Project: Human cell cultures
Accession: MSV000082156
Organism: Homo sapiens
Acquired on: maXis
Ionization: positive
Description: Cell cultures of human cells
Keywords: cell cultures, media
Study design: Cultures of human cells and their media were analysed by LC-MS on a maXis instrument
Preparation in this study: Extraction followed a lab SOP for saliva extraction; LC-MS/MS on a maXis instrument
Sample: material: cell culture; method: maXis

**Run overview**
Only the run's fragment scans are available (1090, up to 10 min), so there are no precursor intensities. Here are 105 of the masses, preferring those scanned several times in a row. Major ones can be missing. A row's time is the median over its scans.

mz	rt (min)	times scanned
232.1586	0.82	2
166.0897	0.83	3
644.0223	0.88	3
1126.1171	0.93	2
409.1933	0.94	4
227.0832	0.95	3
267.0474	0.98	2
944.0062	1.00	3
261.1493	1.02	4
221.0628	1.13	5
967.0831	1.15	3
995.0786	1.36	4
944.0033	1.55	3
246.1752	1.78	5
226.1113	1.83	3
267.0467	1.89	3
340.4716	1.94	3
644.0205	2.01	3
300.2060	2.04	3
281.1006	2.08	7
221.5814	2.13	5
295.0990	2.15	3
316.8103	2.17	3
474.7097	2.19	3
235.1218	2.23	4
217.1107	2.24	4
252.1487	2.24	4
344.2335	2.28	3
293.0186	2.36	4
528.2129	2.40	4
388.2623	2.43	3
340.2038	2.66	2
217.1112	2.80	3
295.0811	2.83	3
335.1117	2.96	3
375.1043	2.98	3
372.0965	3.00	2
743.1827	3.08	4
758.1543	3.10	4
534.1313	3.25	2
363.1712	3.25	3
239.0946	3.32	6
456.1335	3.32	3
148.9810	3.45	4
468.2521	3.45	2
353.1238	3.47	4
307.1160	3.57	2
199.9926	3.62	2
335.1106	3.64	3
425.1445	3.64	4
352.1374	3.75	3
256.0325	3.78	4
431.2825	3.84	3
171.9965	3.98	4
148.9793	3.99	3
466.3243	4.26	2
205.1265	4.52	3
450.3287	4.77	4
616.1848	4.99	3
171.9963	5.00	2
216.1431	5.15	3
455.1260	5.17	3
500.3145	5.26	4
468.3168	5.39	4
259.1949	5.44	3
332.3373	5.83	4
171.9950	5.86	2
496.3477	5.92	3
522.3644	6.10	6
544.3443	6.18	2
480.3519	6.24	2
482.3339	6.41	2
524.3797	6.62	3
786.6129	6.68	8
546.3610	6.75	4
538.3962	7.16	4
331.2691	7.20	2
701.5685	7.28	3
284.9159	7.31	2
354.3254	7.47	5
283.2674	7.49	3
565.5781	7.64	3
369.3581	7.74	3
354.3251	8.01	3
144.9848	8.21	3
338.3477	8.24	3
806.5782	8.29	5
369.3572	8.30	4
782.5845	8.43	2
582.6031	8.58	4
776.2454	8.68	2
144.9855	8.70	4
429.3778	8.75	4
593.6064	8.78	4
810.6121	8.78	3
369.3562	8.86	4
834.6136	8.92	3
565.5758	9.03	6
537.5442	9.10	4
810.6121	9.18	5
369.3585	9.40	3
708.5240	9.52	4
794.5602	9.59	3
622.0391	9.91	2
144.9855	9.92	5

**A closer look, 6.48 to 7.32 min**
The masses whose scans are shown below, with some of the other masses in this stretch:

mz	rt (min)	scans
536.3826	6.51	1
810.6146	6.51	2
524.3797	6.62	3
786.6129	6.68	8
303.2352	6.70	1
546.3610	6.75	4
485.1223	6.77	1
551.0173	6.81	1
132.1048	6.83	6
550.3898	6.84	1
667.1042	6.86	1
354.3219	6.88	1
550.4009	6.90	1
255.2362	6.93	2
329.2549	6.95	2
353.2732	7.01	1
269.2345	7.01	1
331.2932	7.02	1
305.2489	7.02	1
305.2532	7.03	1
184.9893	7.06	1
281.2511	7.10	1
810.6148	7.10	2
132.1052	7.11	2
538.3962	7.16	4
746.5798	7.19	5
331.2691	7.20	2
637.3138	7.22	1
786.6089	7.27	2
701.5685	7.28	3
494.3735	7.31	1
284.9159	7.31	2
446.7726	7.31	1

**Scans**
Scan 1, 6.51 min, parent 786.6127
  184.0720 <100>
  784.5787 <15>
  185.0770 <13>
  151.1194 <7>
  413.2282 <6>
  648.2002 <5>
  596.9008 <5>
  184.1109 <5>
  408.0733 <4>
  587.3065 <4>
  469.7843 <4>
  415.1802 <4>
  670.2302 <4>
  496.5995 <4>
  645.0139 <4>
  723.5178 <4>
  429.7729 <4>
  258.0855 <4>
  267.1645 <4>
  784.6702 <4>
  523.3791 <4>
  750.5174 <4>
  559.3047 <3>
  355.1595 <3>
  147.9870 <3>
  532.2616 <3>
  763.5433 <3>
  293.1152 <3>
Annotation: The ion is C44H85NO8P+. Likely class: Glycerophospholipids. A better scan would help confirm this.

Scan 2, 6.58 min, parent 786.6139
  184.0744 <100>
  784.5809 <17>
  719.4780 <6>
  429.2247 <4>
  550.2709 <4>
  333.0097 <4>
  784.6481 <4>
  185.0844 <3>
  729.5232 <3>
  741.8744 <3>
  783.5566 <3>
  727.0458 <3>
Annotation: The ion is C44H85NO8P+. Likely class: Glycerophospholipids. A better scan would help confirm this.
Peak assignments:
184.0744 C5H15NO4P+

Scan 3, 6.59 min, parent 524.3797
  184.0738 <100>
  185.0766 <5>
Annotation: The ion is C26H55NO7P+. Likely class: Glycerophospholipids.
Peak assignments:
184.0738 C5H15NO4P+

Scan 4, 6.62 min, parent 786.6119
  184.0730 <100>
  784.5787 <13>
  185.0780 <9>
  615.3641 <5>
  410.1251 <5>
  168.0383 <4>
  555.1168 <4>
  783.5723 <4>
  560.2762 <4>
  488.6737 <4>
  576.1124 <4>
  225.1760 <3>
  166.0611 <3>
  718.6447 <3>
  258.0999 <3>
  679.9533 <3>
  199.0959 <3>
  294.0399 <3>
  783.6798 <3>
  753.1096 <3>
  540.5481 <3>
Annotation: The ion is C44H85NO8P+. Likely class: Glycerophospholipids. A better scan would help confirm this.
Peak assignments:
184.0730 C5H15NO4P+

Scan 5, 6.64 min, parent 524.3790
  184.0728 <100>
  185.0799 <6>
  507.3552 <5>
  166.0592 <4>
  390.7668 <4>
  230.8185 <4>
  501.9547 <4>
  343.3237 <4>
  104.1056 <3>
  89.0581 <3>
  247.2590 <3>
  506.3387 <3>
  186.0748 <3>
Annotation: The ion is C26H55NO7P+. A better scan would help confirm this.
Peak assignments:
184.0728 C5H15NO4P+
185.0799 C9H13O4+

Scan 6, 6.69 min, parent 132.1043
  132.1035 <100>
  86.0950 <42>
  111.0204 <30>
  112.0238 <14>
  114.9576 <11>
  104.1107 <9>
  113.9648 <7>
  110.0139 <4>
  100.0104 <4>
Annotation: The ion is C6H14NO2+. A better scan would help confirm this.

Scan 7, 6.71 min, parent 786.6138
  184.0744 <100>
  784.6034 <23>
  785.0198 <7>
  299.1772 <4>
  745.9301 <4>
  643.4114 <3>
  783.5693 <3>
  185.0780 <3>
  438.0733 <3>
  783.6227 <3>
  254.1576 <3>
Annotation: The ion is C44H85NO8P+. Likely class: Glycerophospholipids. A better scan would help confirm this.
Peak assignments:
299.1772 C16H28O3P+

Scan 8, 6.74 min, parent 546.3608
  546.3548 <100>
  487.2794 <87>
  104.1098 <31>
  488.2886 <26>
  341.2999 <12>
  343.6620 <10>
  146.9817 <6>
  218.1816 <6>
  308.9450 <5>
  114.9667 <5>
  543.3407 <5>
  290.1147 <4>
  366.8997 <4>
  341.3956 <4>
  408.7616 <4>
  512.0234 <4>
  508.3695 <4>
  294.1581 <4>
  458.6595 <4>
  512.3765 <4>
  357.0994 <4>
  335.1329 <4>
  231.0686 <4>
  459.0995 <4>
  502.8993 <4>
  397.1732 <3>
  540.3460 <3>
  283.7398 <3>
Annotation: A weak lead: LPC 18:0, C26H54NO7P, [M+Na]+.
Peak assignments:
146.9817 C2H5NaO4P+
487.2794 C23H45NaO7P+
546.3548 C26H54NNaO7P+ precursor

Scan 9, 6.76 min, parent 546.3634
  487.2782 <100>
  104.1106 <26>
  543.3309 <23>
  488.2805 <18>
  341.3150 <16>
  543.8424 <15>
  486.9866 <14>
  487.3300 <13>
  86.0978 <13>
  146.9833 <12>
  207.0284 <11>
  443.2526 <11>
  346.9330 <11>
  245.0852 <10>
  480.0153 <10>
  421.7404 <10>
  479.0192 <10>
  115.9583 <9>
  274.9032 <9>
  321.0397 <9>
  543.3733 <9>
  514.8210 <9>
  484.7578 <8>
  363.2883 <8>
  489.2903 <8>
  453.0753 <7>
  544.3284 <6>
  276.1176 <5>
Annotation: The ion is C26H54NNaO7P+. A better scan would help confirm this.

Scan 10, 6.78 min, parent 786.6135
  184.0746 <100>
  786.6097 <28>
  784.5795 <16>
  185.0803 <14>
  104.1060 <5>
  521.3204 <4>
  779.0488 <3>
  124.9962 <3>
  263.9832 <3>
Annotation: The ion is C44H85NO8P+. Likely class: Glycerophospholipids. A better scan would help confirm this.
Peak assignments:
104.1060 C5H14NO+
521.3204 C26H50O8P+
786.6097 C44H85NO8P+ precursor

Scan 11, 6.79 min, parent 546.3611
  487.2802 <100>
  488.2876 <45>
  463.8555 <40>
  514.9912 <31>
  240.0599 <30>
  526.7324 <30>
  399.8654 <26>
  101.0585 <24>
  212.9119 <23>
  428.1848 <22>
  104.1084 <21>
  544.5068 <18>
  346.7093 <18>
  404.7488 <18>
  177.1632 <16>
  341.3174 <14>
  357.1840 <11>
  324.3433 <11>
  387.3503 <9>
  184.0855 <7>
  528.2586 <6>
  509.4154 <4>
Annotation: The ion is C26H54NNaO7P+. A better scan would help confirm this.

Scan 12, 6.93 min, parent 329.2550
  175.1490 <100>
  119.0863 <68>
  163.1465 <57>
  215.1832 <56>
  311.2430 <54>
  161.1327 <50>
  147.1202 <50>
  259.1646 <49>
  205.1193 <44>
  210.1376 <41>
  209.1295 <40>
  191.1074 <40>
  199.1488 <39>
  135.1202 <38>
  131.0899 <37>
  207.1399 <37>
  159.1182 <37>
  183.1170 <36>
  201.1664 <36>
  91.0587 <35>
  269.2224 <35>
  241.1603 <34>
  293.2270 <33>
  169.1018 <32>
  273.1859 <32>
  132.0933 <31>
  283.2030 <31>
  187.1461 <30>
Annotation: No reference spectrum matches. Formula: undetermined. Precursor loses H2O to 311.2430.

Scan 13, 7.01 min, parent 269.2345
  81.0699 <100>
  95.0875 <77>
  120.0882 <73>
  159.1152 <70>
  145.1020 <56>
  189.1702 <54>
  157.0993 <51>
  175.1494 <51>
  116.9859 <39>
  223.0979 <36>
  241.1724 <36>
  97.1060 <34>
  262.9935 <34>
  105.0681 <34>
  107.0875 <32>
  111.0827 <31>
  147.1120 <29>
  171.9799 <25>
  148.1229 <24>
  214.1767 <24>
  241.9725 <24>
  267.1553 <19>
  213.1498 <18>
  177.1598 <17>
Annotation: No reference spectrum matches. Formula: undetermined. By mass alone: 95.0875 C7H11+.

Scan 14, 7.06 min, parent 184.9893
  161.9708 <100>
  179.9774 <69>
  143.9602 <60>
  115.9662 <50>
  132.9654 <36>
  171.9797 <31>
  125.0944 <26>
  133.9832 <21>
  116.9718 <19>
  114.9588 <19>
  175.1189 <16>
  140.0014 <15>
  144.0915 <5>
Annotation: Likely inorganic or metal-containing ion.

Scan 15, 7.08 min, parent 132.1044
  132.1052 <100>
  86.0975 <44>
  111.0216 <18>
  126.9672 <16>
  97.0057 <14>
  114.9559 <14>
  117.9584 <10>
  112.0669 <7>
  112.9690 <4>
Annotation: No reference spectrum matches. Formula: undetermined. Precursor loses CH2O2 to 86.0975. By mass alone: 86.0975 C5H12N+. Commonly read as 86.0975 (leucine or isoleucine immonium), though other structures fit.

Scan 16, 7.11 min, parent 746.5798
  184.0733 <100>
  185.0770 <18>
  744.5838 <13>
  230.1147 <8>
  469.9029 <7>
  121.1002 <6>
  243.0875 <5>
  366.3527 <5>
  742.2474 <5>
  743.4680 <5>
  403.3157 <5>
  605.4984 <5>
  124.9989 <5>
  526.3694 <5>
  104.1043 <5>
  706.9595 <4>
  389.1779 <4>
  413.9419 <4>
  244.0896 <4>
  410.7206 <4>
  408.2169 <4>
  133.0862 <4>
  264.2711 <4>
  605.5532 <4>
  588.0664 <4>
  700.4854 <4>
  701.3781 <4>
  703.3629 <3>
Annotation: C41H81NO8P+; most likely C41H80NO8P as [M+H]+. No structure assigned. Likely class: Glycerophospholipids.
Peak assignments:
121.1002 C9H13+
124.9989 C2H6O4P+
184.0733 C5H15NO4P+
230.1147 C7H21NO5P+

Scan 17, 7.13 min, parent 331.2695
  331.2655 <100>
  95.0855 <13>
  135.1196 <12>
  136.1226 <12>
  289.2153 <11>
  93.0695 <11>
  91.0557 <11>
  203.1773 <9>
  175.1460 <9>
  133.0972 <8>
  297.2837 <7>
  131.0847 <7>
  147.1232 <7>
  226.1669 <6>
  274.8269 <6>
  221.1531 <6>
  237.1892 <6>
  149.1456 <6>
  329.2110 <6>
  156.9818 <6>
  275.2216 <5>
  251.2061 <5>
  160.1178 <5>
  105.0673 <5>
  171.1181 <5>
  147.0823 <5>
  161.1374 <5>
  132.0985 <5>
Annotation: Tentative composition C22H35O2+. A better scan would help confirm this.

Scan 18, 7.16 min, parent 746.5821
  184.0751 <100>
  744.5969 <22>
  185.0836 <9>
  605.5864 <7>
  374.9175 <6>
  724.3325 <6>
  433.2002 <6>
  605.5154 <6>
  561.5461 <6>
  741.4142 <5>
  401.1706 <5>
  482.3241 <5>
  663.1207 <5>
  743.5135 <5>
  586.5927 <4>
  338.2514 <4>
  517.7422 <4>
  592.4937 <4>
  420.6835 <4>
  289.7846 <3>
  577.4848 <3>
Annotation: C41H81NO8P+; most likely C41H80NO8P as [M+H]+. No structure assigned. Likely class: Glycerophospholipids. A better scan would help confirm this.
Peak assignments:
482.3241 C23H49NO7P+
586.5927 C40H76NO+
605.5154 C38H69O5+

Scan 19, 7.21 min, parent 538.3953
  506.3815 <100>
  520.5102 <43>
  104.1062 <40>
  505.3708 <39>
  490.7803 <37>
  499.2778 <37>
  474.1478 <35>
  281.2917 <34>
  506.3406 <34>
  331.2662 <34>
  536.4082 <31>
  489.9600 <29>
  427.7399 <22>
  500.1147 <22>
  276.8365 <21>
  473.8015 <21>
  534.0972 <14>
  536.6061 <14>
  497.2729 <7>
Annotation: Tentative composition C27H57NO7P+. A better scan would help confirm this.

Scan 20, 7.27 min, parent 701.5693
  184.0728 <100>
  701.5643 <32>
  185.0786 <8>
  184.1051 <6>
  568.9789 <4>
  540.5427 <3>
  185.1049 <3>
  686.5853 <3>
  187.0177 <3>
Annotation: Lipid SM 34:2;O2 (C39H77N2O6P, [M+H]+); chains and positions are not fixed.
Peak assignments:
184.0728 C5H15NO4P+
701.5643 C39H78N2O6P+ precursor

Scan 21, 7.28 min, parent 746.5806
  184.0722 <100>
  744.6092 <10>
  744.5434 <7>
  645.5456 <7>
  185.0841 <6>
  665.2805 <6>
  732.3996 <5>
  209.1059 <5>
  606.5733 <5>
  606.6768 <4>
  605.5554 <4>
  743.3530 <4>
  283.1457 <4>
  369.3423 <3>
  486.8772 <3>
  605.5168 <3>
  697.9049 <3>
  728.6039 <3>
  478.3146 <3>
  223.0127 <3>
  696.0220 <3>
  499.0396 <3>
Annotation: C41H81NO8P+; most likely C41H80NO8P as [M+H]+. No structure assigned. A better scan would help confirm this.
Peak assignments:
184.0722 C5H15NO4P+
605.5554 C39H73O4+
645.5456 C41H73O5+

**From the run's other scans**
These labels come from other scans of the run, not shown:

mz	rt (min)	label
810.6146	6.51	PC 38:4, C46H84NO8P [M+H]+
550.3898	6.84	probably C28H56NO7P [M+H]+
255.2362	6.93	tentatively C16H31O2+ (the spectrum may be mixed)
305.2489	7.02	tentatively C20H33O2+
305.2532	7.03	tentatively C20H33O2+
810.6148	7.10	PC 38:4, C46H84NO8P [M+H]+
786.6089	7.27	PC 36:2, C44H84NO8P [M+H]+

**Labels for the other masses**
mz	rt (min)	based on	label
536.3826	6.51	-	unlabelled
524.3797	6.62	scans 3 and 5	C26H55NO7P+
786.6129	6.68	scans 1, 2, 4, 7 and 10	probably C44H85NO8P+
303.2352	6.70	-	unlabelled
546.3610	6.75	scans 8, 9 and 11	tentatively LPC 18:0, C26H54NO7P [M+Na]+
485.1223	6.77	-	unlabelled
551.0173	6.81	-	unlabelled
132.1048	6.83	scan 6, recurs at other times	probably C6H14NO2+ (perhaps background, or a peak's tail)
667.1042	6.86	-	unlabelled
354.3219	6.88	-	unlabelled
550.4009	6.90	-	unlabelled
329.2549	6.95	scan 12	unlabelled
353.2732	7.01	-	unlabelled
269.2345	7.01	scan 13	unlabelled
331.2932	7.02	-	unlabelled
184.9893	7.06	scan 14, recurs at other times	probably an inorganic or metal-containing ion (perhaps background, or a peak's tail)
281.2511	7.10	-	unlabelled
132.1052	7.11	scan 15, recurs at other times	unlabelled (perhaps background, or a peak's tail)
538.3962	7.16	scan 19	tentatively C27H57NO7P+
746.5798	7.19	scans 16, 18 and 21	probably C41H80NO8P [M+H]+
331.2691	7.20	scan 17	tentatively C22H35O2+
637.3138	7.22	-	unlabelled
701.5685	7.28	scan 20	SM 34:2;O2, C39H77N2O6P [M+H]+
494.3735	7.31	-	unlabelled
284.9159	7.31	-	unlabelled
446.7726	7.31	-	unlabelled